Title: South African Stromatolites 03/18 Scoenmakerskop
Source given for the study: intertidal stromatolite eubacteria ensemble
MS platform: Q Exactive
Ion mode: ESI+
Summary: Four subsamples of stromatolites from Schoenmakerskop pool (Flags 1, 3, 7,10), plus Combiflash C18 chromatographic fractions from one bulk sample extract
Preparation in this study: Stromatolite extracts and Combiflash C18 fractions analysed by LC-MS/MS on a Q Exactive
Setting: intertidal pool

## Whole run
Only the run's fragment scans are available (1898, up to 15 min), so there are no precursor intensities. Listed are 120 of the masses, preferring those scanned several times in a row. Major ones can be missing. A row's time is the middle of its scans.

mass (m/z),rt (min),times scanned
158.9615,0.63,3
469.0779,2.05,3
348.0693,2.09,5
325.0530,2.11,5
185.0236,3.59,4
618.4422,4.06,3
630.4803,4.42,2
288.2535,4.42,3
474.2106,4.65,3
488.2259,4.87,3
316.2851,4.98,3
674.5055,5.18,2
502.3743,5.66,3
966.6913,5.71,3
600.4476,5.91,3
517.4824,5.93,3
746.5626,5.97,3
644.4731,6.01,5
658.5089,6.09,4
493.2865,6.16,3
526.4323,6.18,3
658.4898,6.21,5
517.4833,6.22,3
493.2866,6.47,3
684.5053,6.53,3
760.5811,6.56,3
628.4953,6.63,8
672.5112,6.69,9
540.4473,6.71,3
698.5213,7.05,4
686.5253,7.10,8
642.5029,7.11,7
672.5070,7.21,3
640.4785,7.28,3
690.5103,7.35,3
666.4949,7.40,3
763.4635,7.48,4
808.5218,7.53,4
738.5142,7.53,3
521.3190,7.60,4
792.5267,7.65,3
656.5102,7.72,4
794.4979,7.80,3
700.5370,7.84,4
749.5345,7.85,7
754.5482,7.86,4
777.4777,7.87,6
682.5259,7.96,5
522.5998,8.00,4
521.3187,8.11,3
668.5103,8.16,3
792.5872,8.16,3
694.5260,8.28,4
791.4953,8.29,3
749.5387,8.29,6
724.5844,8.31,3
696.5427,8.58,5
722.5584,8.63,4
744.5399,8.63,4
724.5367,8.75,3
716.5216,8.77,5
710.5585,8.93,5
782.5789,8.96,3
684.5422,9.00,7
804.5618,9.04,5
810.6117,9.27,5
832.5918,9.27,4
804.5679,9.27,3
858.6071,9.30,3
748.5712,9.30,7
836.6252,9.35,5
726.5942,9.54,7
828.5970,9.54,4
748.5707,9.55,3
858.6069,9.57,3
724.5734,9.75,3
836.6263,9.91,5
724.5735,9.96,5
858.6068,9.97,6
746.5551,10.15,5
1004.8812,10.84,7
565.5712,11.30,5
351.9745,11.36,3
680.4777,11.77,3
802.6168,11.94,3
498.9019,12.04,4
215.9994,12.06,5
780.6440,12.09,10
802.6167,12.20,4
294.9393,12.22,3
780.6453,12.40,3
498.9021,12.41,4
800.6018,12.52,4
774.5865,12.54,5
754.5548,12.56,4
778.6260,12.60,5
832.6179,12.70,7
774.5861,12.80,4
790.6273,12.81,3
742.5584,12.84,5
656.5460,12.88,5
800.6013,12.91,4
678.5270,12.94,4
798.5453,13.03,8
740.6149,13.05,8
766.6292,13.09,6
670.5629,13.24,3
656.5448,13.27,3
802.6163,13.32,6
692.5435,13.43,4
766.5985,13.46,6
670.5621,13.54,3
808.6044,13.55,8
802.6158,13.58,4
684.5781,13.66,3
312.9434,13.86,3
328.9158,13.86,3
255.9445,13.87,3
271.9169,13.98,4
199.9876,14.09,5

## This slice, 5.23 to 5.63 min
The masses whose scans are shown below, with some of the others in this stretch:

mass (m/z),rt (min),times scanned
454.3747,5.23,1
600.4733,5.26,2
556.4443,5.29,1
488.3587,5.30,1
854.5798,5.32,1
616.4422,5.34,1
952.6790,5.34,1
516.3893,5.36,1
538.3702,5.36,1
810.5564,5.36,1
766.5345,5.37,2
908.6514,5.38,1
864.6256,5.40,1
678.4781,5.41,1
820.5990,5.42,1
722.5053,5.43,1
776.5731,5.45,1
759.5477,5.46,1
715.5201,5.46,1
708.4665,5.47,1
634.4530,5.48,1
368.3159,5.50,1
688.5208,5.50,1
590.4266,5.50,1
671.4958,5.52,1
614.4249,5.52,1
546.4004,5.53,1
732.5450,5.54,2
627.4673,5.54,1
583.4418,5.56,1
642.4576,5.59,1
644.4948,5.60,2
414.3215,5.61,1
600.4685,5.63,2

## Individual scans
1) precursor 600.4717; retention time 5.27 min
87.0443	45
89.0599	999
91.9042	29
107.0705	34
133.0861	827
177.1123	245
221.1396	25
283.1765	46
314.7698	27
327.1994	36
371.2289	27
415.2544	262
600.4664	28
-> Likely Polidocanol, CCCCCCCCCCCCOCCOCCOCCOCCOCCOCCOCCOCCOCCO or a close isomer (C30H62O10, [M+NH4]+). Likely class: Organooxygen compounds.
Peak formulas, by exact mass:
  600.4664 precursor
  415.2544 C18H39O10+ (loss of C12H27N)
  283.1765 C12H27O7+
  177.1123 C8H17O4+
  133.0861 C6H13O3+
  89.0599 C4H9O2+
  87.0443 C4H7O2+

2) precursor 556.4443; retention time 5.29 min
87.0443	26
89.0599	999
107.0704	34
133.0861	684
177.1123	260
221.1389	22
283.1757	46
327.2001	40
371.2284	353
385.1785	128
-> Likely Octaethylene glycol monododecyl ether, CCCCCCCCCCCCOCCOCCOCCOCCOCCOCCOCCOCCO or a close isomer (C28H58O9, [M+NH4]+). Likely class: Organooxygen compounds.
Peak formulas, by exact mass:
  371.2284 C16H35O9+ (loss of C12H27N)
  283.1757 C12H27O7+
  177.1123 C8H17O4+
  133.0861 C6H13O3+
  89.0599 C4H9O2+

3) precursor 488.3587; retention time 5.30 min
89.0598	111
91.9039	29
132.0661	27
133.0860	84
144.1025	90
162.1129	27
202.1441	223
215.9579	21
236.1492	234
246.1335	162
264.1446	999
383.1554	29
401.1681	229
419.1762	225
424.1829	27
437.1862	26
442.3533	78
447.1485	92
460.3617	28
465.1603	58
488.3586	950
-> Ion formula probably C26H50NO7+.
Peak formulas, by exact mass:
  488.3586 precursor
  442.3533 C25H48NO5+ (loss of CH2O2)
  264.1446 C11H22NO6+
  246.1335 C11H20NO5+
  236.1492 C10H22NO5+
  202.1441 C10H20NO3+
  144.1025 C7H14NO2+

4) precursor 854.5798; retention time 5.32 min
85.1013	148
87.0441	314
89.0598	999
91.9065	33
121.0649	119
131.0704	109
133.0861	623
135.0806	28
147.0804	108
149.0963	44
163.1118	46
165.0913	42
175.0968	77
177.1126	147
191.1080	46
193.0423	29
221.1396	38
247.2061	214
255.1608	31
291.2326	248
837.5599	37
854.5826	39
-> [M+NH4]+ of C43H80O15; a weak lead is CCCCCCCCCc1ccc(OCCOCCOCCOCCOCCOCCOCCOCCOCCOCCOCCOCCOCCOCCO)cc1 or something close to it.
Peak formulas, by exact mass:
  854.5826 precursor
  291.2326 C19H31O2+
  247.2061 C17H27O+
  177.1126 C8H17O4+
  175.0968 C8H15O4+
  165.0913 C10H13O2+
  163.1118 C11H15O+
  149.0963 C10H13O+
  147.0804 C10H11O+
  133.0861 C6H13O3+
  131.0704 C6H11O3+
  121.0649 C8H9O+
  89.0598 C4H9O2+
  87.0441 C4H7O2+
  85.1013 C6H13+
Ranked candidates for C43H80O15 [M+NH4]+:
  CCCCCCCCCc1ccc(OCCOCCOCCOCCOCCOCCOCCOCCOCCOCCOCCOCCOCCOCCO)cc1, p=0.33
  CCC(C)CCC(CC)c1ccc(OCCOCCOCCOCCOCCOCCOCCOCCOCCOCCOCCOCCOCCOCCO)cc1, p=0.06
  CCCCCCC(C)(C)c1ccc(OCCOCCOCCOCCOCCOCCOCCOCCOCCOCCOCCOCCOCCOCCO)cc1, p=0.04
  other, p=0.57

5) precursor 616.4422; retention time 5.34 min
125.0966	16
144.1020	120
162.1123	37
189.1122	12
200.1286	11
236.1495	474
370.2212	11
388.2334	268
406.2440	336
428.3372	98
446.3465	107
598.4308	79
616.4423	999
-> Ion formula probably C33H62NO9+. This ion alone may not settle the call.
Peak formulas, by exact mass:
  616.4423 precursor
  598.4308 C33H60NO8+ (loss of H2O)
  446.3465 C24H48NO6+ (loss of C9H14O3)
  428.3372 C24H46NO5+ (loss of C9H16O4)
  406.2440 C19H36NO8+
  388.2334 C19H34NO7+
  236.1495 C10H22NO5+
  162.1123 C7H16NO3+
  144.1020 C7H14NO2+

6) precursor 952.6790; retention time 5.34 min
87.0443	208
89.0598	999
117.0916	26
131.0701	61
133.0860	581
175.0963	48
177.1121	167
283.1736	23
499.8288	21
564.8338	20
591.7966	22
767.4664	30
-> [M+NH4]+ of C46H94O18; a weak lead is CCCCCCCCCCCCOCCOCCOCCOCCOCCOCCOCCOCCOCCOCCOCCOCCOCCOCCOCCOCCOCCO or something close to it.
Peak formulas, by exact mass:
  177.1121 C8H17O4+
  175.0963 C8H15O4+
  133.0860 C6H13O3+
  131.0701 C6H11O3+
  89.0598 C4H9O2+
  87.0443 C4H7O2+

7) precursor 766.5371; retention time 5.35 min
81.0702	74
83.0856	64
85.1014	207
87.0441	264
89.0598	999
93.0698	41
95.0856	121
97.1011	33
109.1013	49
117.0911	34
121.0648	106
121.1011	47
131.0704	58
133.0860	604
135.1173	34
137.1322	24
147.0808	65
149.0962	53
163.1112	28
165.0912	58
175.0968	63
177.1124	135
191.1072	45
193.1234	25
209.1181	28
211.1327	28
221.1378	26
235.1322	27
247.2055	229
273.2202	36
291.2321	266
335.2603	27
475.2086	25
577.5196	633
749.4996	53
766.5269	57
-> Low-mass fragments fit 149.0962 C10H13O+, 133.0860 C6H13O3+, 131.0704 C6H11O3+, 121.0648 C8H9O+, 95.0856 C7H11+, 89.0598 C4H9O2+, 87.0441 C4H7O2+, 85.1014 C6H13+, 83.0856 C6H11+, 81.0702 C6H9+.

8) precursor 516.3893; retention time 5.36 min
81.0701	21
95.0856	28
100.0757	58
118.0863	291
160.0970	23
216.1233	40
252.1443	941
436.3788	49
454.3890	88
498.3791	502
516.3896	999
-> [M+H]+ of C28H53NO7; a weak lead is LDGCC 18:1, CCCCCCCCC=CCCCCCCCC(=O)OCC(O)COC(OCC[N+](C)(C)C)C(=O)[O-] or something close to it.
Peak formulas, by exact mass:
  516.3896 precursor
  498.3791 C28H52NO6+ (loss of H2O)
  454.3890 C27H52NO4+ (loss of CH2O3)
  436.3788 C27H50NO3+ (loss of CH4O4)
  252.1443 C10H22NO6+
  216.1233 C10H18NO4+
  118.0863 C5H12NO2+
  100.0757 C5H10NO+
Ranked candidates for C28H53NO7 [M+H]+:
  LDGCC 18:1, CCCCCCCCC=CCCCCCCCC(=O)OCC(O)COC(OCC[N+](C)(C)C)C(=O)[O-], p=0.19
  other, p=0.81

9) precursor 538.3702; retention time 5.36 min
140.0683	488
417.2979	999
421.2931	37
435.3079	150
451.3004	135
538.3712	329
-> Comes out with scan 8, and the two masses fit one molecule, C28H53NO7, as [M+H]+ there and [M+Na]+ here. [M+Na]+ of C28H53NO7; a weak lead is LDGCC 18:1, CCCCCCCCC=CCCCCCCCC(=O)OCC(O)COC(OCC[N+](C)(C)C)C(=O)[O-] or something close to it. This ion alone may not settle the call.
Peak formulas, by exact mass:
  538.3712 precursor
  435.3079 C24H44NaO5+ (loss of C4H9NO2)
  417.2979 C24H42NaO4+ (loss of C4H11NO3)
  140.0683 C5H11NNaO2+

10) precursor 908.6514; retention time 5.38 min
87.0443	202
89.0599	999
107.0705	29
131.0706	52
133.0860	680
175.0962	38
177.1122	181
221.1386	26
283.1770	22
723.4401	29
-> Likely formula C44H90O17 ([M+NH4]+, ion C44H94NO17+). Likely class: Organooxygen compounds.
Peak formulas, by exact mass:
  177.1122 C8H17O4+
  133.0860 C6H13O3+
  131.0706 C6H11O3+
  89.0599 C4H9O2+
  87.0443 C4H7O2+

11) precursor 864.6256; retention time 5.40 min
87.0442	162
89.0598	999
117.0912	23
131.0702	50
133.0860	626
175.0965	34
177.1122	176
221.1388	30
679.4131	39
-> [M+NH4]+ of C42H86O16; a weak lead is CCCCCCCCCCCCOCCOCCOCCOCCOCCOCCOCCOCCOCCOCCOCCOCCOCCOCCOCCO or something close to it.
Peak formulas, by exact mass:
  177.1122 C8H17O4+
  133.0860 C6H13O3+
  131.0702 C6H11O3+
  89.0598 C4H9O2+
  87.0442 C4H7O2+

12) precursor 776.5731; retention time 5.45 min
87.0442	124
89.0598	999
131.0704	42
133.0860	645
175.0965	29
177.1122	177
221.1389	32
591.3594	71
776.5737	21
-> Ion formula probably C38H82NO14+. Likely class: Organooxygen compounds.
Peak formulas, by exact mass:
  776.5737 precursor
  591.3594 C26H55O14+ (loss of C12H27N)
  177.1122 C8H17O4+
  133.0860 C6H13O3+
  131.0704 C6H11O3+
  89.0598 C4H9O2+
  87.0442 C4H7O2+
Ranked candidates for C38H78O14 [M+NH4]+:
  CCCCCCCCCCCCOCCOCCOCCOCCOCCOCCOCCOCCOCCOCCOCCOCCOCCO, p=0.42
  other, p=0.58

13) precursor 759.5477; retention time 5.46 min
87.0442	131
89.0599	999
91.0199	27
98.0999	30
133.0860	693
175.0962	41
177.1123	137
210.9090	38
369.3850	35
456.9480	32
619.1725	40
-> Likely formula C38H78O14 ([M+H]+, ion C38H79O14+). Likely class: Organooxygen compounds.
Peak formulas, by exact mass:
  177.1123 C8H17O4+
  175.0962 C8H15O4+
  133.0860 C6H13O3+
  89.0599 C4H9O2+
  87.0442 C4H7O2+
Ranked candidates for C38H78O14 [M+H]+:
  CCCCCCCCCCCCOCCOCCOCCOCCOCCOCCOCCOCCOCCOCCOCCOCCOCCO, p=0.49
  other, p=0.51

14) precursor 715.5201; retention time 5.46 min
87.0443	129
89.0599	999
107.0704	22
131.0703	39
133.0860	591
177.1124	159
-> Ion formula C36H75O13+; adduct and structure open.
Peak formulas, by exact mass:
  177.1124 C8H17O4+
  133.0860 C6H13O3+
  89.0599 C4H9O2+
  87.0443 C4H7O2+

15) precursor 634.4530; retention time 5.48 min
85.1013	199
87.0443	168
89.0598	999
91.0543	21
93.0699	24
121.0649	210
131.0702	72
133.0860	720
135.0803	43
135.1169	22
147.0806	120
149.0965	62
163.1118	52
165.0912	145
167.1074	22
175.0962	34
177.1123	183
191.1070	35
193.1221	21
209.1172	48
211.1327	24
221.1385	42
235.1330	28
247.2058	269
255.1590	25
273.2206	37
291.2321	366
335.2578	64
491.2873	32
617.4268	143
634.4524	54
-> Nonoxynol-9, C33H60O10, [M+NH4]+, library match (level 2). SMILES CCCCCCCCCc1ccc(OCCOCCOCCOCCOCCOCCOCCOCCOCCO)cc1.
Peak formulas, by exact mass:
  634.4524 precursor
  617.4268 C33H61O10+ (loss of NH3)
  491.2873 C24H43O10+ (piece *c1ccc(OCCOCCOCCOCCOCCOCCOCCOCCOCCO)cc1)
  335.2578 C21H35O3+ (piece *CCOCCOCCOc1ccc(CCCCCCCCC)cc1)
  291.2321 C19H31O2+ (piece *CCOCCOc1ccc(CCCCCCCCC)cc1)
  273.2206 C19H29O+
  247.2058 C17H27O+ (piece *CCOc1ccc(CCCCCCCCC)cc1)
  221.1385 C10H21O5+ (piece *CCOCCOCCOCCOCCO)
  211.1327 C12H19O3+
  209.1172 C12H17O3+
  193.1221 C12H17O2+
  191.1070 C12H15O2+
  177.1123 C8H17O4+ (piece *CCOCCOCCOCCO)
  175.0962 C8H15O4+
  165.0912 C10H13O2+
  163.1118 C11H15O+
  149.0965 C10H13O+
  147.0806 C10H11O+
  135.0803 C9H11O+
  133.0860 C6H13O3+ (piece *CCOCCOCCO)
  131.0702 C6H11O3+
  121.0649 C8H9O+
  93.0699 C7H9+
  91.0543 C7H7+ benzyl/tropylium
  89.0598 C4H9O2+ (piece *CCOCCO)
  87.0443 C4H7O2+
  85.1013 C6H13+ (piece *CCCCCC)

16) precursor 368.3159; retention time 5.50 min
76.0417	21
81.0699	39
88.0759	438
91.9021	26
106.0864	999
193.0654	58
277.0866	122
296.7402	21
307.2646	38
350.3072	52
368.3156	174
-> A weak lead: FA 18:2 amide of diethanolamine, C22H41NO3, [M+H]+.
Peak formulas, by exact mass:
  368.3156 precursor
  350.3072 C22H40NO2+ (loss of H2O)
  106.0864 C4H12NO2+
  88.0759 C4H10NO+

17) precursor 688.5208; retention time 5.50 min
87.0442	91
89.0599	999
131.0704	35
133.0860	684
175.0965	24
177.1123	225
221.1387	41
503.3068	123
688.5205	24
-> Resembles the [M+NH4]+ spectrum of Polidocanol (CCCCCCCCCCCCOCCOCCOCCOCCOCCOCCOCCOCCOCCO, m/z 600.4681); the precursor differs by +C4H8O2. 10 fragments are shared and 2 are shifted. That gives C34H70O12 ([M+NH4]+). The formula is firmer than the structure.
Peak formulas, by exact mass:
  688.5205 precursor
  503.3068 C22H47O12+ (loss of C12H27N)
  221.1387 C10H21O5+
  177.1123 C8H17O4+
  175.0965 C8H15O4+
  133.0860 C6H13O3+
  131.0704 C6H11O3+
  89.0599 C4H9O2+
  87.0442 C4H7O2+

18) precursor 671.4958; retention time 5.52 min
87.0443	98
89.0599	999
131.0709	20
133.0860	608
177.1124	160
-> Appears at about the same time as scan 17, and together they fit one molecule, C34H70O12, as [M+NH4]+ there and [M+H]+ here. That would make the ion C34H71O12+.
Peak formulas, by exact mass:
  177.1124 C8H17O4+
  133.0860 C6H13O3+
  89.0599 C4H9O2+
  87.0443 C4H7O2+

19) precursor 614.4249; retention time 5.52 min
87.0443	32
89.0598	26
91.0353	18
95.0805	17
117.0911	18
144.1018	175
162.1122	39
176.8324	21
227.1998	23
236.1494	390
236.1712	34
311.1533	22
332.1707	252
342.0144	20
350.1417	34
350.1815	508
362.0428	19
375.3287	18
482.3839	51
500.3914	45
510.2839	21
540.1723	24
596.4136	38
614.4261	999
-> Mass differences fit C5H8O4 to 482.3839. Low-mass fragments fit 89.0598 C4H9O2+, 87.0443 C4H7O2+. Ranked ion formulas (unconfirmed): C31H61NNaO9+ 0.32.

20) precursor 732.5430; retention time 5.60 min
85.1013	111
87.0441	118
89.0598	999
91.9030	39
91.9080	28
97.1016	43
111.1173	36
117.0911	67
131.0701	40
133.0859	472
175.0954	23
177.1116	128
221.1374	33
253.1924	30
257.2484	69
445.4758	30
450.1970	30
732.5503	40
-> [M+NH4]+ of C36H74O13; a weak lead is CCCCCCCCCCCCOCCOCCOCCOCCOCCOCCOCCOCCOCCOCCOCCOCCO or something close to it. Likely class: Organooxygen compounds.
Peak formulas, by exact mass:
  732.5503 precursor
  257.2484 C16H33O2+
  177.1116 C8H17O4+
  133.0859 C6H13O3+
  131.0701 C6H11O3+
  117.0911 C6H13O2+
  97.1016 C7H13+
  89.0598 C4H9O2+
  87.0441 C4H7O2+
  85.1013 C6H13+

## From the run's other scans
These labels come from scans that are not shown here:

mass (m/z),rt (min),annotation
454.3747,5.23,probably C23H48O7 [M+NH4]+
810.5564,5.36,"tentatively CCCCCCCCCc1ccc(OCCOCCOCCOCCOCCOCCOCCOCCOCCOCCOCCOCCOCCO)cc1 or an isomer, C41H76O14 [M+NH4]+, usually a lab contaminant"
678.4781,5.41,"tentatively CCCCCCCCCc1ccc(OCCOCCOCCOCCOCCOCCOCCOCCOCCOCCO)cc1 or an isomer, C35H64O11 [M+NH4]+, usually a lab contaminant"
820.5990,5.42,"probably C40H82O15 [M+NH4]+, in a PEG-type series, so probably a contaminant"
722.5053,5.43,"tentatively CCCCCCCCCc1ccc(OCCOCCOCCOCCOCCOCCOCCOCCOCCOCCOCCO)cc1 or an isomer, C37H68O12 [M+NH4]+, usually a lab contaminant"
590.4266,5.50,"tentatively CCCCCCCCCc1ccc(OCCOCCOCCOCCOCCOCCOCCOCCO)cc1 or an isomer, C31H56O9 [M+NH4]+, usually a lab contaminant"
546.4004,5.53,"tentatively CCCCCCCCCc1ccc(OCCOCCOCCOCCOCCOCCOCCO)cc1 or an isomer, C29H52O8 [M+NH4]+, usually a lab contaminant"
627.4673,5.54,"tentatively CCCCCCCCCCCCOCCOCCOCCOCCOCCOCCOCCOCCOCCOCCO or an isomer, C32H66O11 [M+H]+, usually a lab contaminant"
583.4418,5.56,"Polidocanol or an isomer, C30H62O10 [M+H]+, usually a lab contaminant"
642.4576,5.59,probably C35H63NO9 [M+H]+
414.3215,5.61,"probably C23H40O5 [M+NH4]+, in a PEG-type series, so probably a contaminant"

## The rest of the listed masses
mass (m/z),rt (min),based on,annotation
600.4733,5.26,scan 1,"likely Polidocanol or an isomer, C30H62O10 [M+NH4]+, usually a lab contaminant"
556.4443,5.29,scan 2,"likely Octaethylene glycol monododecyl ether or an isomer, C28H58O9 [M+NH4]+, usually a lab contaminant"
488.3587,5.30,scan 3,tentatively C26H50NO7+
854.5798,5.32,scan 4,"tentatively CCCCCCCCCc1ccc(OCCOCCOCCOCCOCCOCCOCCOCCOCCOCCOCCOCCOCCOCCO)cc1 or an isomer, C43H80O15 [M+NH4]+, usually a lab contaminant"
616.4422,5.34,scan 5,tentatively C33H62NO9+
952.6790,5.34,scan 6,"tentatively CCCCCCCCCCCCOCCOCCOCCOCCOCCOCCOCCOCCOCCOCCOCCOCCOCCOCCOCCOCCOCCO or an isomer, C46H94O18 [M+NH4]+, usually a lab contaminant"
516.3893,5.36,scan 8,"tentatively LDGCC 18:1 or an isomer, C28H53NO7 [M+H]+"
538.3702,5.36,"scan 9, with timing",probably [M+Na]+ of the molecule that gives 516.3893 (tentatively LDGCC 18:1 or an isomer)
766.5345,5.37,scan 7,not assigned
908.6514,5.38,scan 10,"probably C44H90O17 [M+NH4]+, in a PEG-type series, so probably a contaminant"
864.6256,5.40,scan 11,"tentatively CCCCCCCCCCCCOCCOCCOCCOCCOCCOCCOCCOCCOCCOCCOCCOCCOCCOCCOCCO or an isomer, C42H86O16 [M+NH4]+, usually a lab contaminant"
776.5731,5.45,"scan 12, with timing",probably [M+NH4]+ of the molecule that gives 759.5477 (C38H78O14)
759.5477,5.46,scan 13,probably C38H78O14 [M+H]+
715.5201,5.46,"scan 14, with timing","probably [M+H]+ of the molecule that gives 732.5450 (C36H74O13), usually a lab contaminant"
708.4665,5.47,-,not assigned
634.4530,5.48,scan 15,"putatively Nonoxynol-9, C33H60O10 [M+NH4]+, usually a lab contaminant"
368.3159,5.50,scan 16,"tentatively FA 18:2 amide of diethanolamine, C22H41NO3 [M+H]+, usually a lab contaminant"
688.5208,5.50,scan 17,"probably C34H70O12 [M+NH4]+, in a PEG-type series, so probably a contaminant"
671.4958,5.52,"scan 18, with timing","probably [M+H]+ of the molecule that gives 688.5208 (C34H70O12), in a PEG-type series, so probably a contaminant"
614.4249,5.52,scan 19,not assigned
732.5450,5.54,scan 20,"tentatively CCCCCCCCCCCCOCCOCCOCCOCCOCCOCCOCCOCCOCCOCCOCCOCCO or an isomer, C36H74O13 [M+NH4]+, usually a lab contaminant"
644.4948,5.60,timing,"probably [M+NH4]+ of the molecule that gives 627.4673 (tentatively CCCCCCCCCCCCOCCOCCOCCOCCOCCOCCOCCOCCOCCOCCO or an isomer), usually a lab contaminant"
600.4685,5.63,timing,"probably [M+NH4]+ of the molecule that gives 583.4418 (Polidocanol or an isomer), usually a lab contaminant"

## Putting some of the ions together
- At 5.36 min, 2 masses probably come from one molecule, tentatively LDGCC 18:1 or an isomer (C28H53NO7): 516.3893 [M+H]+ and 538.3702 [M+Na]+.
- At 5.46 min, 2 masses probably come from one molecule, C38H78O14: 759.5477 [M+H]+ and 776.5731 [M+NH4]+.
- At 5.50 min, 2 masses probably come from one molecule, C34H70O12, in a PEG-type series, so probably a contaminant: 688.5208 [M+NH4]+ and 671.4958 [M+H]+.
- At 5.54 min, 2 masses probably come from one molecule, tentatively CCCCCCCCCCCCOCCOCCOCCOCCOCCOCCOCCOCCOCCOCCOCCOCCO or an isomer (C36H74O13), usually a lab contaminant: 732.5450 [M+NH4]+ and 715.5201 [M+H]+.
- At 5.54 min, 2 masses probably come from one molecule, tentatively CCCCCCCCCCCCOCCOCCOCCOCCOCCOCCOCCOCCOCCOCCO or an isomer (C32H66O11), usually a lab contaminant: 627.4673 [M+H]+ and 644.4948 [M+NH4]+.
- At 5.56 min, 2 masses probably come from one molecule, Polidocanol or an isomer (C30H62O10), usually a lab contaminant: 583.4418 [M+H]+ and 600.4685 [M+NH4]+.